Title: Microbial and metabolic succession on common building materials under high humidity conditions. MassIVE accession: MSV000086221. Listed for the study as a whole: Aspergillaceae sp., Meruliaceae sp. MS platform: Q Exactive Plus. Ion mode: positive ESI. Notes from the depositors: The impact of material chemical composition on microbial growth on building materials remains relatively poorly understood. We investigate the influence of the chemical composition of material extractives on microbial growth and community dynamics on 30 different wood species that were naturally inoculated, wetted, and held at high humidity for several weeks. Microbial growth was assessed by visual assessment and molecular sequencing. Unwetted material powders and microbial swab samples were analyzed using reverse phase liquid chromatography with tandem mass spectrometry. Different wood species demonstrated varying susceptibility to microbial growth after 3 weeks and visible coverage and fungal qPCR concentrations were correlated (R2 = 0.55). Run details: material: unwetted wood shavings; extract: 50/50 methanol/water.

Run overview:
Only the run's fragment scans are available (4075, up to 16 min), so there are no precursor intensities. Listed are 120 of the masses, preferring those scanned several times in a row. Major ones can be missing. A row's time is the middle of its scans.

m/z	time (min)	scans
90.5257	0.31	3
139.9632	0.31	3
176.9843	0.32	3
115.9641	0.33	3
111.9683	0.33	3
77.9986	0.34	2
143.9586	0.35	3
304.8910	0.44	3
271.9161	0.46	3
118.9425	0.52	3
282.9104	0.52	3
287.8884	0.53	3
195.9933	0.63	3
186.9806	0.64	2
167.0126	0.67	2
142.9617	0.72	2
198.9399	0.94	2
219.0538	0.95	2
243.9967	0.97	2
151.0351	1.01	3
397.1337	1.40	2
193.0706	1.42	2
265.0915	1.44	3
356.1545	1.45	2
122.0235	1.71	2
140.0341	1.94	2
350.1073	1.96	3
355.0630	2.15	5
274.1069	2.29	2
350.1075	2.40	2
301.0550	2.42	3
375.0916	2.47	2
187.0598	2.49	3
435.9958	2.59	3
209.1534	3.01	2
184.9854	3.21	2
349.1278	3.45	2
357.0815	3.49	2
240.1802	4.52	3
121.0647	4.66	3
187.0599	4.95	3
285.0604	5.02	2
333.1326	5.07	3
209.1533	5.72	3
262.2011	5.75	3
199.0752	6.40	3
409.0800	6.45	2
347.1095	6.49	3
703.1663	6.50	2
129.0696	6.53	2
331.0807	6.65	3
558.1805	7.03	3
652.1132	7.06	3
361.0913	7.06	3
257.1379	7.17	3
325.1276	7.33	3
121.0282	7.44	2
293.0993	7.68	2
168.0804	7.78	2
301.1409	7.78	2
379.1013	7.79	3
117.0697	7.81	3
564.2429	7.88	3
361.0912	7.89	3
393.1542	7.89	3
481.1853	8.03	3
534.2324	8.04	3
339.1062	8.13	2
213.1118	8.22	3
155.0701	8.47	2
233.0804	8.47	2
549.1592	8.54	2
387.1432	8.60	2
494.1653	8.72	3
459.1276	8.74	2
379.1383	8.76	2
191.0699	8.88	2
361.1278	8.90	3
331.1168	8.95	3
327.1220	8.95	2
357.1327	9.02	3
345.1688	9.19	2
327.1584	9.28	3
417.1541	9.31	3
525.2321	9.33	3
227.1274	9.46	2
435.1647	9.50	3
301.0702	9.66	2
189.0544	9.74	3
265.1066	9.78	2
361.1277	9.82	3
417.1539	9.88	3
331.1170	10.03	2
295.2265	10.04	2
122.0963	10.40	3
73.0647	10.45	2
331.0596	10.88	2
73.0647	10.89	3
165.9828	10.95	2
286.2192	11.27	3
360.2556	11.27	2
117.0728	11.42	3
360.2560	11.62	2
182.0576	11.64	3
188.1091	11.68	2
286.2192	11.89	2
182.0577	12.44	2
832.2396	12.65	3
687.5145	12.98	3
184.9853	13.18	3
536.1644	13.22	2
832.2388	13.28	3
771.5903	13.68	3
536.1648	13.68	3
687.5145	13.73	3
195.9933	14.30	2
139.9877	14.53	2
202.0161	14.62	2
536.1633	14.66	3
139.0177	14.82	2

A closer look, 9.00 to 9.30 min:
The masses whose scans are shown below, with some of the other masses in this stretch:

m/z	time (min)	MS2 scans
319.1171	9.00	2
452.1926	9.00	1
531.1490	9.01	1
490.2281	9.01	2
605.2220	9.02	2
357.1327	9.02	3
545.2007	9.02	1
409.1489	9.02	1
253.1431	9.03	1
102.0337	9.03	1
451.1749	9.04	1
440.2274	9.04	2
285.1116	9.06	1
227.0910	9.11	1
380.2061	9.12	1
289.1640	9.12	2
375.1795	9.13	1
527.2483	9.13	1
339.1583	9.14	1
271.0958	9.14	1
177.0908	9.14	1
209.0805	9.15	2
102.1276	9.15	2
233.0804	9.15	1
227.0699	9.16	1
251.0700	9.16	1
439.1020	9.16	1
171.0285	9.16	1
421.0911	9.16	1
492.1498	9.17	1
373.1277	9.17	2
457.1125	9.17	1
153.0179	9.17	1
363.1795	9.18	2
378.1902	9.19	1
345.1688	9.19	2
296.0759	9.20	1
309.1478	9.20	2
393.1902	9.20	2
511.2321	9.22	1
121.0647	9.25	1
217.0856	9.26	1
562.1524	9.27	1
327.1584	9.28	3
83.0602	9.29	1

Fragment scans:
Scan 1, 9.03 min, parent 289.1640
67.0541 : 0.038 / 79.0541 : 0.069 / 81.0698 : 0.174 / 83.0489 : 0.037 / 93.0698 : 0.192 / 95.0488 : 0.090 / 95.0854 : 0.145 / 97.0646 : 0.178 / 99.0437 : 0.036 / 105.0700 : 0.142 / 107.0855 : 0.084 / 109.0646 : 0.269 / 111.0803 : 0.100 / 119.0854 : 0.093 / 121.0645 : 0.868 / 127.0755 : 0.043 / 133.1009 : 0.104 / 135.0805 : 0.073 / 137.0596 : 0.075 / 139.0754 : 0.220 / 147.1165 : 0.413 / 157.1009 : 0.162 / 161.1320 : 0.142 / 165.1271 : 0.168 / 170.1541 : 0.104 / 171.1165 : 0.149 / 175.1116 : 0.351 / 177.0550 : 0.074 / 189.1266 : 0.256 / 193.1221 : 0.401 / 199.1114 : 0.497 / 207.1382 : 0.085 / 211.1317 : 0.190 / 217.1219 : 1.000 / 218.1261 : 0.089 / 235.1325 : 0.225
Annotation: Likely formula C14H24O6 ([M+H]+, ion C14H25O6+).
Annotated peaks: m/z 79.0541 C6H7+; m/z 81.0698 C6H9+; m/z 93.0698 C7H9+ (loss of C7H16O6); m/z 95.0488 C6H7O+ (loss of C8H18O5); m/z 95.0854 C7H11+ (loss of C7H14O6); m/z 97.0646 C6H9O+ (loss of C8H16O5); m/z 105.0700 C8H9+; m/z 107.0855 C8H11+ (loss of C6H14O6); m/z 109.0646 C7H9O+ (loss of C7H16O5); m/z 111.0803 C7H11O+ (loss of C7H14O5); m/z 119.0854 C9H11+; m/z 121.0645 C8H9O+; m/z 127.0755 C7H11O2+ (loss of C7H14O4); m/z 133.1009 C10H13+; m/z 135.0805 C9H11O+; m/z 137.0596 C8H9O2+; m/z 139.0754 C8H11O2+ (loss of C6H14O4); m/z 147.1165 C11H15+; m/z 157.1009 C12H13+; m/z 161.1320 C12H17+; m/z 165.1271 C11H17O+ (loss of C3H8O5); m/z 171.1165 C13H15+; m/z 175.1116 C12H15O+; m/z 189.1266 C13H17O+; m/z 193.1221 C12H17O2+; m/z 199.1114 C14H15O+; m/z 207.1382 C13H19O2+; m/z 211.1317 C12H19O3+ (loss of C2H6O3); m/z 217.1219 C14H17O2+; m/z 235.1325 C14H19O3+ (loss of 3 H2O)
Candidates for C14H24O6 [M+H]+, with the chance of each: 30% 3,10-dihydroxy-4,9-dimethyldodec-6-enedioic acid, CC(CC=CCC(C)C(O)CC(=O)O)C(O)CC(=O)O; 70% something else

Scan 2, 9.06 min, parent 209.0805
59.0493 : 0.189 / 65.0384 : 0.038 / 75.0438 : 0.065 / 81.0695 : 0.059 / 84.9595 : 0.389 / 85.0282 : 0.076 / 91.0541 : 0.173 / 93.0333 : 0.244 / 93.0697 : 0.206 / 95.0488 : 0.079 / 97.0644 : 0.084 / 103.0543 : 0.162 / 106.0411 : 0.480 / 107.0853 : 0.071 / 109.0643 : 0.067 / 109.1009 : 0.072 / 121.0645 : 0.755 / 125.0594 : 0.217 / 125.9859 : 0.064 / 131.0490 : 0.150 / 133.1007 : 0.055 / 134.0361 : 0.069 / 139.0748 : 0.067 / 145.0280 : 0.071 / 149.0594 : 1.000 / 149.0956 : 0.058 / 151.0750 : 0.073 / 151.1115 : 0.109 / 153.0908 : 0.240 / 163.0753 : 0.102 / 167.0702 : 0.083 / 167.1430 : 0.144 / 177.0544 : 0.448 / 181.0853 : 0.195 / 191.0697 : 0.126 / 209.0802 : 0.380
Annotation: Ion formula C11H13O4+; adduct and structure open.
Annotated peaks: m/z 59.0493 C3H7O+ (loss of C8H6O3); m/z 75.0438 C3H7O2+ (loss of C8H6O2); m/z 81.0695 C6H9+ (loss of C5H4O4); m/z 85.0282 C4H5O2+ (loss of C7H8O2); m/z 91.0541 C7H7+ (loss of C4H6O4); m/z 93.0333 C6H5O+ (loss of C5H8O3); m/z 93.0697 C7H9+ (loss of C4H4O4); m/z 95.0488 C6H7O+ (loss of C5H6O3); m/z 97.0644 C6H9O+ (loss of C5H4O3); m/z 103.0543 C8H7+ (loss of C3H6O4); m/z 106.0411 C7H6O+•; m/z 107.0853 C8H11+ (loss of C3H2O4); m/z 109.0643 C7H9O+ (loss of C4H4O3); m/z 109.1009 C8H13+ (loss of C3O4); m/z 121.0645 C8H9O+ (loss of C3H4O3); m/z 125.0594 C7H9O2+ (loss of C4H4O2); m/z 131.0490 C9H7O+ (loss of C2H6O3); m/z 139.0748 C8H11O2+ (loss of C3H2O2); m/z 145.0280 C9H5O2+; m/z 149.0594 C9H9O2+ (loss of C2H4O2); m/z 151.0750 C9H11O2+ (loss of C2H2O2); m/z 153.0908 C9H13O2+ (loss of C2O2); m/z 163.0753 C10H11O2+ (loss of CH2O2); m/z 167.0702 C9H11O3+ (loss of C2H2O); m/z 177.0544 C10H9O3+ (loss of CH4O); m/z 181.0853 C10H13O3+ (loss of CO); m/z 191.0697 C11H11O3+ (loss of H2O); m/z 209.0802 precursor

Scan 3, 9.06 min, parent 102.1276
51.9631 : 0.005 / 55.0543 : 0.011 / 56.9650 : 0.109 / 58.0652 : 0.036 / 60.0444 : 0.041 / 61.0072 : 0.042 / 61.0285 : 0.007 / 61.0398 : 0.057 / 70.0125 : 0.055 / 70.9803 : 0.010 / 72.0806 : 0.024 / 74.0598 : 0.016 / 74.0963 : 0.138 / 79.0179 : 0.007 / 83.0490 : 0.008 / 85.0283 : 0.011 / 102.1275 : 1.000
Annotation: Tentatively Triethylamine, CCN(CC)CC (C6H15N, [M+H]+).

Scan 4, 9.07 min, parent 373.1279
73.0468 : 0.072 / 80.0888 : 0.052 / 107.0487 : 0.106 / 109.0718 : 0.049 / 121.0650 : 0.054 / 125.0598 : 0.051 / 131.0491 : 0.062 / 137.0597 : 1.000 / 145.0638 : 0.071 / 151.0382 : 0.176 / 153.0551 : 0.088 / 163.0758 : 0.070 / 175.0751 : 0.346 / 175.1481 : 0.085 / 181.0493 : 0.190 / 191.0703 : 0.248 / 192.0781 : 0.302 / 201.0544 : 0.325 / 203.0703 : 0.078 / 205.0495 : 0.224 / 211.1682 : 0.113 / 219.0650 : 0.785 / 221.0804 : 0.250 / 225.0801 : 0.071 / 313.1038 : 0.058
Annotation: Ion formula C20H21O7+; adduct and structure open.
Annotated peaks: m/z 107.0487 C7H7O+; m/z 121.0650 C8H9O+; m/z 125.0598 C7H9O2+; m/z 131.0491 C9H7O+; m/z 137.0597 C8H9O2+; m/z 145.0638 C10H9O+; m/z 151.0382 C8H7O3+; m/z 153.0551 C8H9O3+; m/z 163.0758 C10H11O2+; m/z 175.0751 C11H11O2+ (loss of C9H10O5); m/z 181.0493 C9H9O4+ (loss of C11H12O3); m/z 191.0703 C11H11O3+ (loss of C9H10O4); m/z 192.0781 C11H12O3+•; m/z 201.0544 C12H9O3+ (loss of C8H12O4); m/z 203.0703 C12H11O3+ (loss of C8H10O4); m/z 205.0495 C11H9O4+ (loss of C9H12O3); m/z 219.0650 C12H11O4+ (loss of C8H10O3); m/z 221.0804 C12H13O4+ (loss of C8H8O3)

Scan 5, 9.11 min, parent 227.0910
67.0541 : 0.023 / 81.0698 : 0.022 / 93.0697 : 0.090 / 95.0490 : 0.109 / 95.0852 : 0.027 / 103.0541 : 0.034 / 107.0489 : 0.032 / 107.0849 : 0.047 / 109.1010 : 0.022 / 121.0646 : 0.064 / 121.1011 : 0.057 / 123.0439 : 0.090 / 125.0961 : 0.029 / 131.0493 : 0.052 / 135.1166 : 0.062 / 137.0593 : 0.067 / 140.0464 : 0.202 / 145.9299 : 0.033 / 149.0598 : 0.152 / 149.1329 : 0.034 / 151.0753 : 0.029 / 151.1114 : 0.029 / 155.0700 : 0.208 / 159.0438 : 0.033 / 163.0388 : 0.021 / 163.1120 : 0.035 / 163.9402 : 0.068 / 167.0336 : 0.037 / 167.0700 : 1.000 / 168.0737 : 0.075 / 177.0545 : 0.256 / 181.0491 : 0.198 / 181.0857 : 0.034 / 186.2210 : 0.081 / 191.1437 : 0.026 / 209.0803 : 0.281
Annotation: [M+H]+ of C11H14O5; a weak lead is COc1cc(C(=O)CCO)cc(OC)c1O or something close to it. Class: Organooxygen compounds.
Annotated peaks: m/z 93.0697 C7H9+ (loss of C4H6O5); m/z 95.0490 C6H7O+ (loss of C5H8O4); m/z 107.0849 C8H11+ (loss of C3H4O5); m/z 121.0646 C8H9O+ (loss of C3H6O4); m/z 121.1011 C9H13+ (loss of C2H2O5); m/z 123.0439 C7H7O2+ (loss of C4H8O3); m/z 131.0493 C9H7O+; m/z 137.0593 C8H9O2+ (loss of C3H6O3); m/z 140.0464 C7H8O3+•; m/z 149.0598 C9H9O2+ (loss of C2H6O3); m/z 155.0700 C8H11O3+ (loss of C3H4O2); m/z 167.0700 C9H11O3+ (loss of C2H4O2); m/z 177.0545 C10H9O3+; m/z 181.0491 C9H9O4+ (loss of C2H6O); m/z 209.0803 C11H13O4+ (loss of H2O)
Candidates for C11H14O5 [M+H]+, with the chance of each: 19% COc1cc(C(=O)CCO)cc(OC)c1O; 81% something else

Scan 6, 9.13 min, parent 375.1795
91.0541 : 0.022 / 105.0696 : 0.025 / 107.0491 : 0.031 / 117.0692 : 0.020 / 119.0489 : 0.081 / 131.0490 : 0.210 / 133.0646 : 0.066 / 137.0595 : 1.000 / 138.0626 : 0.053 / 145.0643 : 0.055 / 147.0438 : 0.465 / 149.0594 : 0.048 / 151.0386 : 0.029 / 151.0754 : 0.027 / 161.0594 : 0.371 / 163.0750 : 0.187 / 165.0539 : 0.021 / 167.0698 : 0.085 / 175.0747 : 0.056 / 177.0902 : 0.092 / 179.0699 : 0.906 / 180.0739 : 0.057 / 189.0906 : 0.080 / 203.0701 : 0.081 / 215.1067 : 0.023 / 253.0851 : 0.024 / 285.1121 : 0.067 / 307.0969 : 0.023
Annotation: Ion formula C21H27O6+; adduct and structure open.
Annotated peaks: m/z 119.0489 C8H7O+; m/z 131.0490 C9H7O+; m/z 133.0646 C9H9O+; m/z 137.0595 C8H9O2+; m/z 145.0643 C10H9O+; m/z 147.0438 C9H7O2+; m/z 149.0594 C9H9O2+; m/z 161.0594 C10H9O2+; m/z 163.0750 C10H11O2+; m/z 167.0698 C9H11O3+; m/z 175.0747 C11H11O2+; m/z 177.0902 C11H13O2+ (loss of C10H14O4); m/z 179.0699 C10H11O3+ (loss of C11H16O3); m/z 189.0906 C12H13O2+ (loss of C9H14O4); m/z 203.0701 C12H11O3+ (loss of C9H16O3); m/z 285.1121 C17H17O4+ (loss of C4H10O2)

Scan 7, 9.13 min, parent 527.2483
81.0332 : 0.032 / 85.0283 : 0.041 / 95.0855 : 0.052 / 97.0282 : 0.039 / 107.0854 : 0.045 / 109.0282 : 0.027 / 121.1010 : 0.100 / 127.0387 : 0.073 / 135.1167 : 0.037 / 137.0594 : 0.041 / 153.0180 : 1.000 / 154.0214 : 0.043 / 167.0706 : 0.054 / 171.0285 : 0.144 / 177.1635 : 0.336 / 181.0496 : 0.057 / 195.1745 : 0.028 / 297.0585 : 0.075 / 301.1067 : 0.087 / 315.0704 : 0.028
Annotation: Ion formula C26H39O11+; adduct and structure open.
Annotated peaks: m/z 85.0283 C4H5O2+; m/z 95.0855 C7H11+; m/z 107.0854 C8H11+; m/z 121.1010 C9H13+; m/z 127.0387 C6H7O3+; m/z 137.0594 C8H9O2+; m/z 153.0180 C7H5O4+; m/z 167.0706 C9H11O3+; m/z 171.0285 C7H7O5+; m/z 177.1635 C13H21+; m/z 181.0496 C9H9O4+
Candidates for C26H38O11 [M+H]+, with the chance of each: 14% CC1=C(CCC(C)O)C(C)(C)CC(OC2OC(COC(=O)c3cc(O)c(O)c(O)c3)C(O)C(O)C2O)C1; 6% CC(CCC1C(C)CC(=O)CC1(C)C)OC1OC(COC(=O)c2cc(O)c(O)c(O)c2)C(O)C(O)C1O (in silico); 80% something else

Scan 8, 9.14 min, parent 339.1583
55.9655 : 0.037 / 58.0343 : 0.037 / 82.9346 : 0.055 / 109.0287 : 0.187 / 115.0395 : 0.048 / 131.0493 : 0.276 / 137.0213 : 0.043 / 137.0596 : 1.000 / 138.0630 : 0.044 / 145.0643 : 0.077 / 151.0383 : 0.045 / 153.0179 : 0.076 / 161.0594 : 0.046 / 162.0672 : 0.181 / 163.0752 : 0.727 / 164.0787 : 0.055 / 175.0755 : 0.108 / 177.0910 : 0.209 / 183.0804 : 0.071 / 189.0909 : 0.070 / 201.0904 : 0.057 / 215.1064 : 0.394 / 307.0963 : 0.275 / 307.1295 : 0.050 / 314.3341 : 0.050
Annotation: Ion formula C21H23O4+; adduct and structure open.
Annotated peaks: m/z 109.0287 C6H5O2+; m/z 115.0395 C5H7O3+; m/z 131.0493 C9H7O+; m/z 137.0596 C8H9O2+; m/z 145.0643 C10H9O+ (loss of C11H14O3); m/z 151.0383 C8H7O3+ (loss of C13H16O); m/z 153.0179 C7H5O4+ (loss of C14H18); m/z 161.0594 C10H9O2+ (loss of C11H14O2); m/z 162.0672 C10H10O2+•; m/z 163.0752 C10H11O2+ (loss of C11H12O2); m/z 175.0755 C11H11O2+ (loss of C10H12O2); m/z 177.0910 C11H13O2+ (loss of C10H10O2); m/z 183.0804 C13H11O+ (loss of C8H12O3); m/z 189.0909 C12H13O2+ (loss of C9H10O2); m/z 201.0904 C13H13O2+ (loss of C8H10O2); m/z 215.1064 C14H15O2+ (loss of C7H8O2)

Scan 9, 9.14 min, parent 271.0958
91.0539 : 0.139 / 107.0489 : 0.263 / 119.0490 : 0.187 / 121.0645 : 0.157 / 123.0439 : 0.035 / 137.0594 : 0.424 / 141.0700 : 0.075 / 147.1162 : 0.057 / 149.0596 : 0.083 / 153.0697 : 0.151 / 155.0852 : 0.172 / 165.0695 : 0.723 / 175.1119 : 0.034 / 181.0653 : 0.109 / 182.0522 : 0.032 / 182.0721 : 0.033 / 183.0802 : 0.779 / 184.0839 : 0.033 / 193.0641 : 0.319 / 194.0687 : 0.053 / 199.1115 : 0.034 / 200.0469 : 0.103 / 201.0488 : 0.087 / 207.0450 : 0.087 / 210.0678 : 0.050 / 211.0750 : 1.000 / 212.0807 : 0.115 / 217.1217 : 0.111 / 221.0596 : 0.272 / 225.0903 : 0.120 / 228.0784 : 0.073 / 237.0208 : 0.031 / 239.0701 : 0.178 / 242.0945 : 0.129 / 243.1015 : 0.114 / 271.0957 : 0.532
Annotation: [M+H]+ of C16H14O4; a weak lead is COc1cc(C=Cc2ccc(O)c(C=O)c2)ccc1O or something close to it. Class: Stilbenes.
Annotated peaks: m/z 91.0539 C7H7+ (loss of C9H8O4); m/z 107.0489 C7H7O+ (loss of C9H8O3); m/z 119.0490 C8H7O+ (loss of C8H8O3); m/z 121.0645 C8H9O+ (loss of C8H6O3); m/z 137.0594 C8H9O2+ (loss of C8H6O2); m/z 141.0700 C11H9+ (loss of C5H6O4); m/z 149.0596 C9H9O2+ (loss of C7H6O2); m/z 153.0697 C12H9+ (loss of C4H6O4); m/z 155.0852 C12H11+ (loss of C4H4O4); m/z 165.0695 C13H9+ (loss of C3H6O4); m/z 181.0653 C13H9O+ (loss of C3H6O3); m/z 183.0802 C13H11O+ (loss of C3H4O3); m/z 193.0641 C14H9O+ (loss of C2H6O3); m/z 200.0469 C12H8O3+•; m/z 211.0750 C14H11O2+ (loss of C2H4O2); m/z 221.0596 C15H9O2+; m/z 225.0903 C15H13O2+ (loss of CH2O2); m/z 239.0701 C15H11O3+ (loss of CH4O); m/z 243.1015 C15H15O3+ (loss of CO); m/z 271.0957 precursor
Candidates for C16H14O4 [M+H]+, with the chance of each: 12% COc1cc(C=Cc2ccc(O)c(C=O)c2)ccc1O; 5% COc1cc(C=Cc2ccc(O)cc2)cc(C=O)c1O (in silico); 83% something else

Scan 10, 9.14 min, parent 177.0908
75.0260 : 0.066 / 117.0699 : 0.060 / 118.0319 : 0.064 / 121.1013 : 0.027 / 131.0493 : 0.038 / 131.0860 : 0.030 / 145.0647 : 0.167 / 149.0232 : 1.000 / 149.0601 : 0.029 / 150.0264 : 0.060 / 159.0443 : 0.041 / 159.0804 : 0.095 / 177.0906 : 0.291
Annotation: Ion formula C11H13O2+; adduct and structure open. May be an in-source fragment. Much of the strong signal is not assigned to this ion.

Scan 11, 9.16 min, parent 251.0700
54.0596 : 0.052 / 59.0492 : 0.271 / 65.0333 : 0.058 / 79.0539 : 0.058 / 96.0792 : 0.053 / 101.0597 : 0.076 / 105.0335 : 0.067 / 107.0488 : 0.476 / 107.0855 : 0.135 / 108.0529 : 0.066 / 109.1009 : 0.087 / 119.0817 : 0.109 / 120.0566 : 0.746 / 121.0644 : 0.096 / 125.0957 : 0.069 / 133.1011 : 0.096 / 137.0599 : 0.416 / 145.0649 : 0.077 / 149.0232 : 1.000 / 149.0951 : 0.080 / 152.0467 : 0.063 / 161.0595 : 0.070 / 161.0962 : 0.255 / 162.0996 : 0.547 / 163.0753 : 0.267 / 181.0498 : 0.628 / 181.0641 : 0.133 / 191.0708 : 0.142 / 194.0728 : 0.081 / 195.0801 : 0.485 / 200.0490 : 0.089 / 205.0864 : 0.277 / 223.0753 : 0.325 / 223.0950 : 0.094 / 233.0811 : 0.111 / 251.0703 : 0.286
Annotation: Tentative composition C16H11O3+.

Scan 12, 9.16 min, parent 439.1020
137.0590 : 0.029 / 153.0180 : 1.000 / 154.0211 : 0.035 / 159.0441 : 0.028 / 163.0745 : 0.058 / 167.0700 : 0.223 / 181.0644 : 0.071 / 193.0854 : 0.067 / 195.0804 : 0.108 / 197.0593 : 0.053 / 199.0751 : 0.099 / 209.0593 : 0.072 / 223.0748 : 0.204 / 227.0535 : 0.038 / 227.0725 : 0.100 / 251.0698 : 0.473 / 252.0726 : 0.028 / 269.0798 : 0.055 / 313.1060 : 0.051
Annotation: Tentative composition C23H19O9+.
Annotated peaks: m/z 153.0180 C7H5O4+; m/z 163.0745 C10H11O2+; m/z 167.0700 C9H11O3+; m/z 181.0644 C13H9O+; m/z 193.0854 C11H13O3+; m/z 195.0804 C14H11O+; m/z 197.0593 C13H9O2+; m/z 199.0751 C13H11O2+; m/z 209.0593 C14H9O2+; m/z 223.0748 C15H11O2+; m/z 251.0698 C16H11O3+ (loss of C7H8O6); m/z 269.0798 C16H13O4+ (loss of C7H6O5)

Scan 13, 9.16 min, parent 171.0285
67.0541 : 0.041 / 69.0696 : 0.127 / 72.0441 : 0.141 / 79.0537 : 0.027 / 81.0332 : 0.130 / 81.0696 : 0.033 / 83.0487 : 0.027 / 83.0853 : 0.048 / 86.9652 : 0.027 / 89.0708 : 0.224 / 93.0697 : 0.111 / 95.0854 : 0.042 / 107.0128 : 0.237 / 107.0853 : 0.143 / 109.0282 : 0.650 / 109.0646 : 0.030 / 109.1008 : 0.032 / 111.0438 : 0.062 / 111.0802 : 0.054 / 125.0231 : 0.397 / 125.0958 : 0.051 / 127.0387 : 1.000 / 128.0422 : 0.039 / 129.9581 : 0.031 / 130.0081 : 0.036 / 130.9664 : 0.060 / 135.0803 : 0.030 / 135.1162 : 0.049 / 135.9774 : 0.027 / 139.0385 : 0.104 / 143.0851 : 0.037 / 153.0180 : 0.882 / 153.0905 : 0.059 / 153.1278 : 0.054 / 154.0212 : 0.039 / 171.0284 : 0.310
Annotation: [M+H]+ of C7H6O5; a weak lead is Gallic acid, O=C(O)c1cc(O)c(O)c(O)c1 or something close to it.
Annotated peaks: m/z 81.0332 C5H5O+ (loss of C2H2O4); m/z 109.0282 C6H5O2+ (loss of CH2O3); m/z 125.0231 C6H5O3+ (loss of CH2O2); m/z 127.0387 C6H7O3+ (loss of CO2); m/z 153.0180 C7H5O4+ (loss of H2O); m/z 171.0284 precursor
Candidates for C7H6O5 [M+H]+, with the chance of each: 18% Gallic acid, O=C(O)c1cc(O)c(O)c(O)c1; 4% 7-oxabicyclo[4.2.0]octa-1(6),2,4-triene-4,5,8,8-tetrol, Oc1ccc2c(c1O)OC2(O)O; 78% something else

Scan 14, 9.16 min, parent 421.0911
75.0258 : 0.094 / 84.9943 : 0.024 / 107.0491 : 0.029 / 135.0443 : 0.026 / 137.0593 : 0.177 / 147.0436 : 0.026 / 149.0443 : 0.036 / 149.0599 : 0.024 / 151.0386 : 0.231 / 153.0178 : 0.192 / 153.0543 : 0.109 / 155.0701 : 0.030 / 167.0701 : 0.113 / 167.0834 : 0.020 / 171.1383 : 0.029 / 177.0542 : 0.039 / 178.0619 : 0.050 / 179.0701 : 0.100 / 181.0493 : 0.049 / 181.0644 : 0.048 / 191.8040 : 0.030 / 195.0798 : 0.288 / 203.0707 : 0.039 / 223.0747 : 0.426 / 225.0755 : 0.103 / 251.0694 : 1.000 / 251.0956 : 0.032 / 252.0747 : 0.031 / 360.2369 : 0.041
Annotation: Tentative composition C23H17O8+.
Annotated peaks: m/z 137.0593 C8H9O2+; m/z 151.0386 C8H7O3+; m/z 153.0178 C7H5O4+; m/z 153.0543 C8H9O3+; m/z 181.0493 C9H9O4+; m/z 181.0644 C13H9O+; m/z 195.0798 C14H11O+; m/z 223.0747 C15H11O2+ (loss of C8H6O6); m/z 251.0694 C16H11O3+ (loss of C7H6O5)

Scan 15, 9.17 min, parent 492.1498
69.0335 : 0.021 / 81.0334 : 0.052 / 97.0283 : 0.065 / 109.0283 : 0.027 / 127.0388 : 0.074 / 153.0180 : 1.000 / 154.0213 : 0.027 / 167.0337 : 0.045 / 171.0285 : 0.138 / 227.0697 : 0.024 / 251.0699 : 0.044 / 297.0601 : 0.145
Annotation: Likely formula C23H22O11 ([M+NH4]+, ion C23H26NO11+). Class: Organooxygen compounds.
Annotated peaks: m/z 81.0334 C5H5O+; m/z 97.0283 C5H5O2+; m/z 127.0388 C6H7O3+; m/z 153.0180 C7H5O4+; m/z 167.0337 C8H7O4+; m/z 171.0285 C7H7O5+; m/z 251.0699 C16H11O3+; m/z 297.0601 C13H13O8+ (loss of C10H13NO3)
Candidates for C23H22O11 [M+NH4]+, with the chance of each: 24% O=C(OCC1OC(Oc2ccc(O)c3ccccc23)C(O)C(O)C1O)c1cc(O)c(O)c(O)c1 (in silico); 76% something else

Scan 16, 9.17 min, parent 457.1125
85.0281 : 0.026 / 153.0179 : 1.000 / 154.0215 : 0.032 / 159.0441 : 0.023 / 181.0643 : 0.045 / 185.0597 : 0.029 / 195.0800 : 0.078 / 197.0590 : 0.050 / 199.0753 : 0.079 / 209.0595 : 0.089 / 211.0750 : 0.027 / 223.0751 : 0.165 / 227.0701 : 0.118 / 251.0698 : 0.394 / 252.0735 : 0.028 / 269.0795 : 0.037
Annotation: Likely formula C23H20O10 ([M+H]+, ion C23H21O10+).
Annotated peaks: m/z 153.0179 C7H5O4+; m/z 181.0643 C13H9O+; m/z 195.0800 C14H11O+; m/z 197.0590 C13H9O2+; m/z 199.0753 C13H11O2+; m/z 209.0595 C14H9O2+; m/z 223.0751 C15H11O2+; m/z 227.0701 C14H11O3+; m/z 251.0698 C16H11O3+
Candidates for C23H20O10 [M+H]+, with the chance of each: 10% O=C(OCC1OC(C2=CC(=O)c3ccccc3C2=O)CC(O)C1O)c1cc(O)c(O)c(O)c1 (in silico); 90% something else

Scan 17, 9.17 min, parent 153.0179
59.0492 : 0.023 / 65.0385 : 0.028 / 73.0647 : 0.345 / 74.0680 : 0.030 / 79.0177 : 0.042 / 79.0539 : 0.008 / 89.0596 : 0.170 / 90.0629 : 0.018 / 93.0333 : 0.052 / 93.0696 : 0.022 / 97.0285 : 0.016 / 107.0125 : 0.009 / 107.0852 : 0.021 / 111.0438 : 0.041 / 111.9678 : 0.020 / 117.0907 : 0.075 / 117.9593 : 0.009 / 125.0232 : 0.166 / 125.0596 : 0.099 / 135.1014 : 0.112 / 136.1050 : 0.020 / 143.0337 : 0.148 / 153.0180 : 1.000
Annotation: Tentative composition C7H5O4+. May be an in-source fragment.

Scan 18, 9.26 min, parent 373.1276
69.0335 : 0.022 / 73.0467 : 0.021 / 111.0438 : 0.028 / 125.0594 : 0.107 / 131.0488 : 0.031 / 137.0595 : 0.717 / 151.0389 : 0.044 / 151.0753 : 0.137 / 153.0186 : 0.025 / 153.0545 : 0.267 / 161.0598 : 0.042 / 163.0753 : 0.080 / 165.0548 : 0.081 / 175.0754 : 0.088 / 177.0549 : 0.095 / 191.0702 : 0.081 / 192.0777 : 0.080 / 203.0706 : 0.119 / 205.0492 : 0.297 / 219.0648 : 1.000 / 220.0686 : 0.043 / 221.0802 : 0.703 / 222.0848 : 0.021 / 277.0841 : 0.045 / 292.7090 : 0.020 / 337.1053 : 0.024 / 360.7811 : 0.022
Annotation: Ion formula C20H21O7+; adduct and structure open.
Annotated peaks: m/z 125.0594 C7H9O2+; m/z 137.0595 C8H9O2+; m/z 151.0389 C8H7O3+; m/z 151.0753 C9H11O2+; m/z 153.0545 C8H9O3+; m/z 161.0598 C10H9O2+; m/z 163.0753 C10H11O2+; m/z 165.0548 C9H9O3+; m/z 175.0754 C11H11O2+ (loss of C9H10O5); m/z 177.0549 C10H9O3+ (loss of C10H12O4); m/z 191.0702 C11H11O3+ (loss of C9H10O4); m/z 203.0706 C12H11O3+ (loss of C8H10O4); m/z 205.0492 C11H9O4+ (loss of C9H12O3); m/z 219.0648 C12H11O4+ (loss of C8H10O3); m/z 221.0802 C12H13O4+ (loss of C8H8O3)

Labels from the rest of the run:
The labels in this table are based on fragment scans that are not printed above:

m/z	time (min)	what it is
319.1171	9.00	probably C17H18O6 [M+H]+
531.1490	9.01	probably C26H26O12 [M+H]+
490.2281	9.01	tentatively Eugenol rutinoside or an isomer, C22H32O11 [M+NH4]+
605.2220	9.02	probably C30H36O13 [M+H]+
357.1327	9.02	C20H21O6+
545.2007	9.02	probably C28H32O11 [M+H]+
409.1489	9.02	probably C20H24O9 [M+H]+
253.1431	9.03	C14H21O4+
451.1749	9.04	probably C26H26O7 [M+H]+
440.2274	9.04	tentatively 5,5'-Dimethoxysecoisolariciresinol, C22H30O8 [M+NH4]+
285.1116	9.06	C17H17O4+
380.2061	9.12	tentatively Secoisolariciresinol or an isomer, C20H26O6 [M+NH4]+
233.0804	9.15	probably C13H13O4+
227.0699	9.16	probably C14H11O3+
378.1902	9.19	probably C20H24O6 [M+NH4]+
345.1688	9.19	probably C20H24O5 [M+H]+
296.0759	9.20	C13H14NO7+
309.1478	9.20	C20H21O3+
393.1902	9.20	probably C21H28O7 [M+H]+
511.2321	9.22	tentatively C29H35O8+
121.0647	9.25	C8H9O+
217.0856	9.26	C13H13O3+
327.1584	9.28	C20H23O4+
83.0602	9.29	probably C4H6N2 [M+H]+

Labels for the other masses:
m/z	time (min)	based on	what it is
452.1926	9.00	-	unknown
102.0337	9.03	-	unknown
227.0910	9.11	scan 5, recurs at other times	tentatively COc1cc(C(=O)CCO)cc(OC)c1O or an isomer, C11H14O5 [M+H]+ (perhaps background, or a peak's tail)
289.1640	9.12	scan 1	probably C14H24O6 [M+H]+
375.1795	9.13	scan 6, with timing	probably [M+H-H2O]+ of the molecule that gives 393.1902 (C21H28O7)
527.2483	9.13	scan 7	C26H39O11+
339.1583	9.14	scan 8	C21H23O4+
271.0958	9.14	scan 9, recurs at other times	tentatively COc1cc(C=Cc2ccc(O)c(C=O)c2)ccc1O or an isomer, C16H14O4 [M+H]+ (perhaps background, or a peak's tail)
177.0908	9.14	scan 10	probably C11H13O2+ (the spectrum may be mixed)
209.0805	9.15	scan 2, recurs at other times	C11H13O4+ (perhaps background, or a peak's tail)
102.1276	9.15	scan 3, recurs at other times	tentatively Triethylamine, C6H15N [M+H]+, usually a lab contaminant (perhaps background, or a peak's tail)
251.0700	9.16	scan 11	tentatively C16H11O3+
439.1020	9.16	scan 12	tentatively C23H19O9+
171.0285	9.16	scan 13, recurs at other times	tentatively Gallic acid or an isomer, C7H6O5 [M+H]+ (perhaps background, or a peak's tail)
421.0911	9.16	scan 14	tentatively C23H17O8+
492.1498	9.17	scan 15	probably C23H22O11 [M+NH4]+
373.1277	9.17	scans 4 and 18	C20H21O7+
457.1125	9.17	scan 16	probably C23H20O10 [M+H]+
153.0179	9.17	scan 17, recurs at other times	tentatively C7H5O4+ (perhaps background, or a peak's tail)
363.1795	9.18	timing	probably [M+H]+ of the molecule that gives 380.2061 (tentatively Secoisolariciresinol or an isomer)
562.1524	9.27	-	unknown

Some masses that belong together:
- At 9.12 min, 2 masses probably come from one molecule, tentatively Secoisolariciresinol or an isomer (C20H26O6): 380.2061 [M+NH4]+ and 363.1795 [M+H]+.
- At 9.20 min, 2 masses probably come from one molecule, C21H28O7: 393.1902 [M+H]+ and 375.1795 [M+H-H2O]+.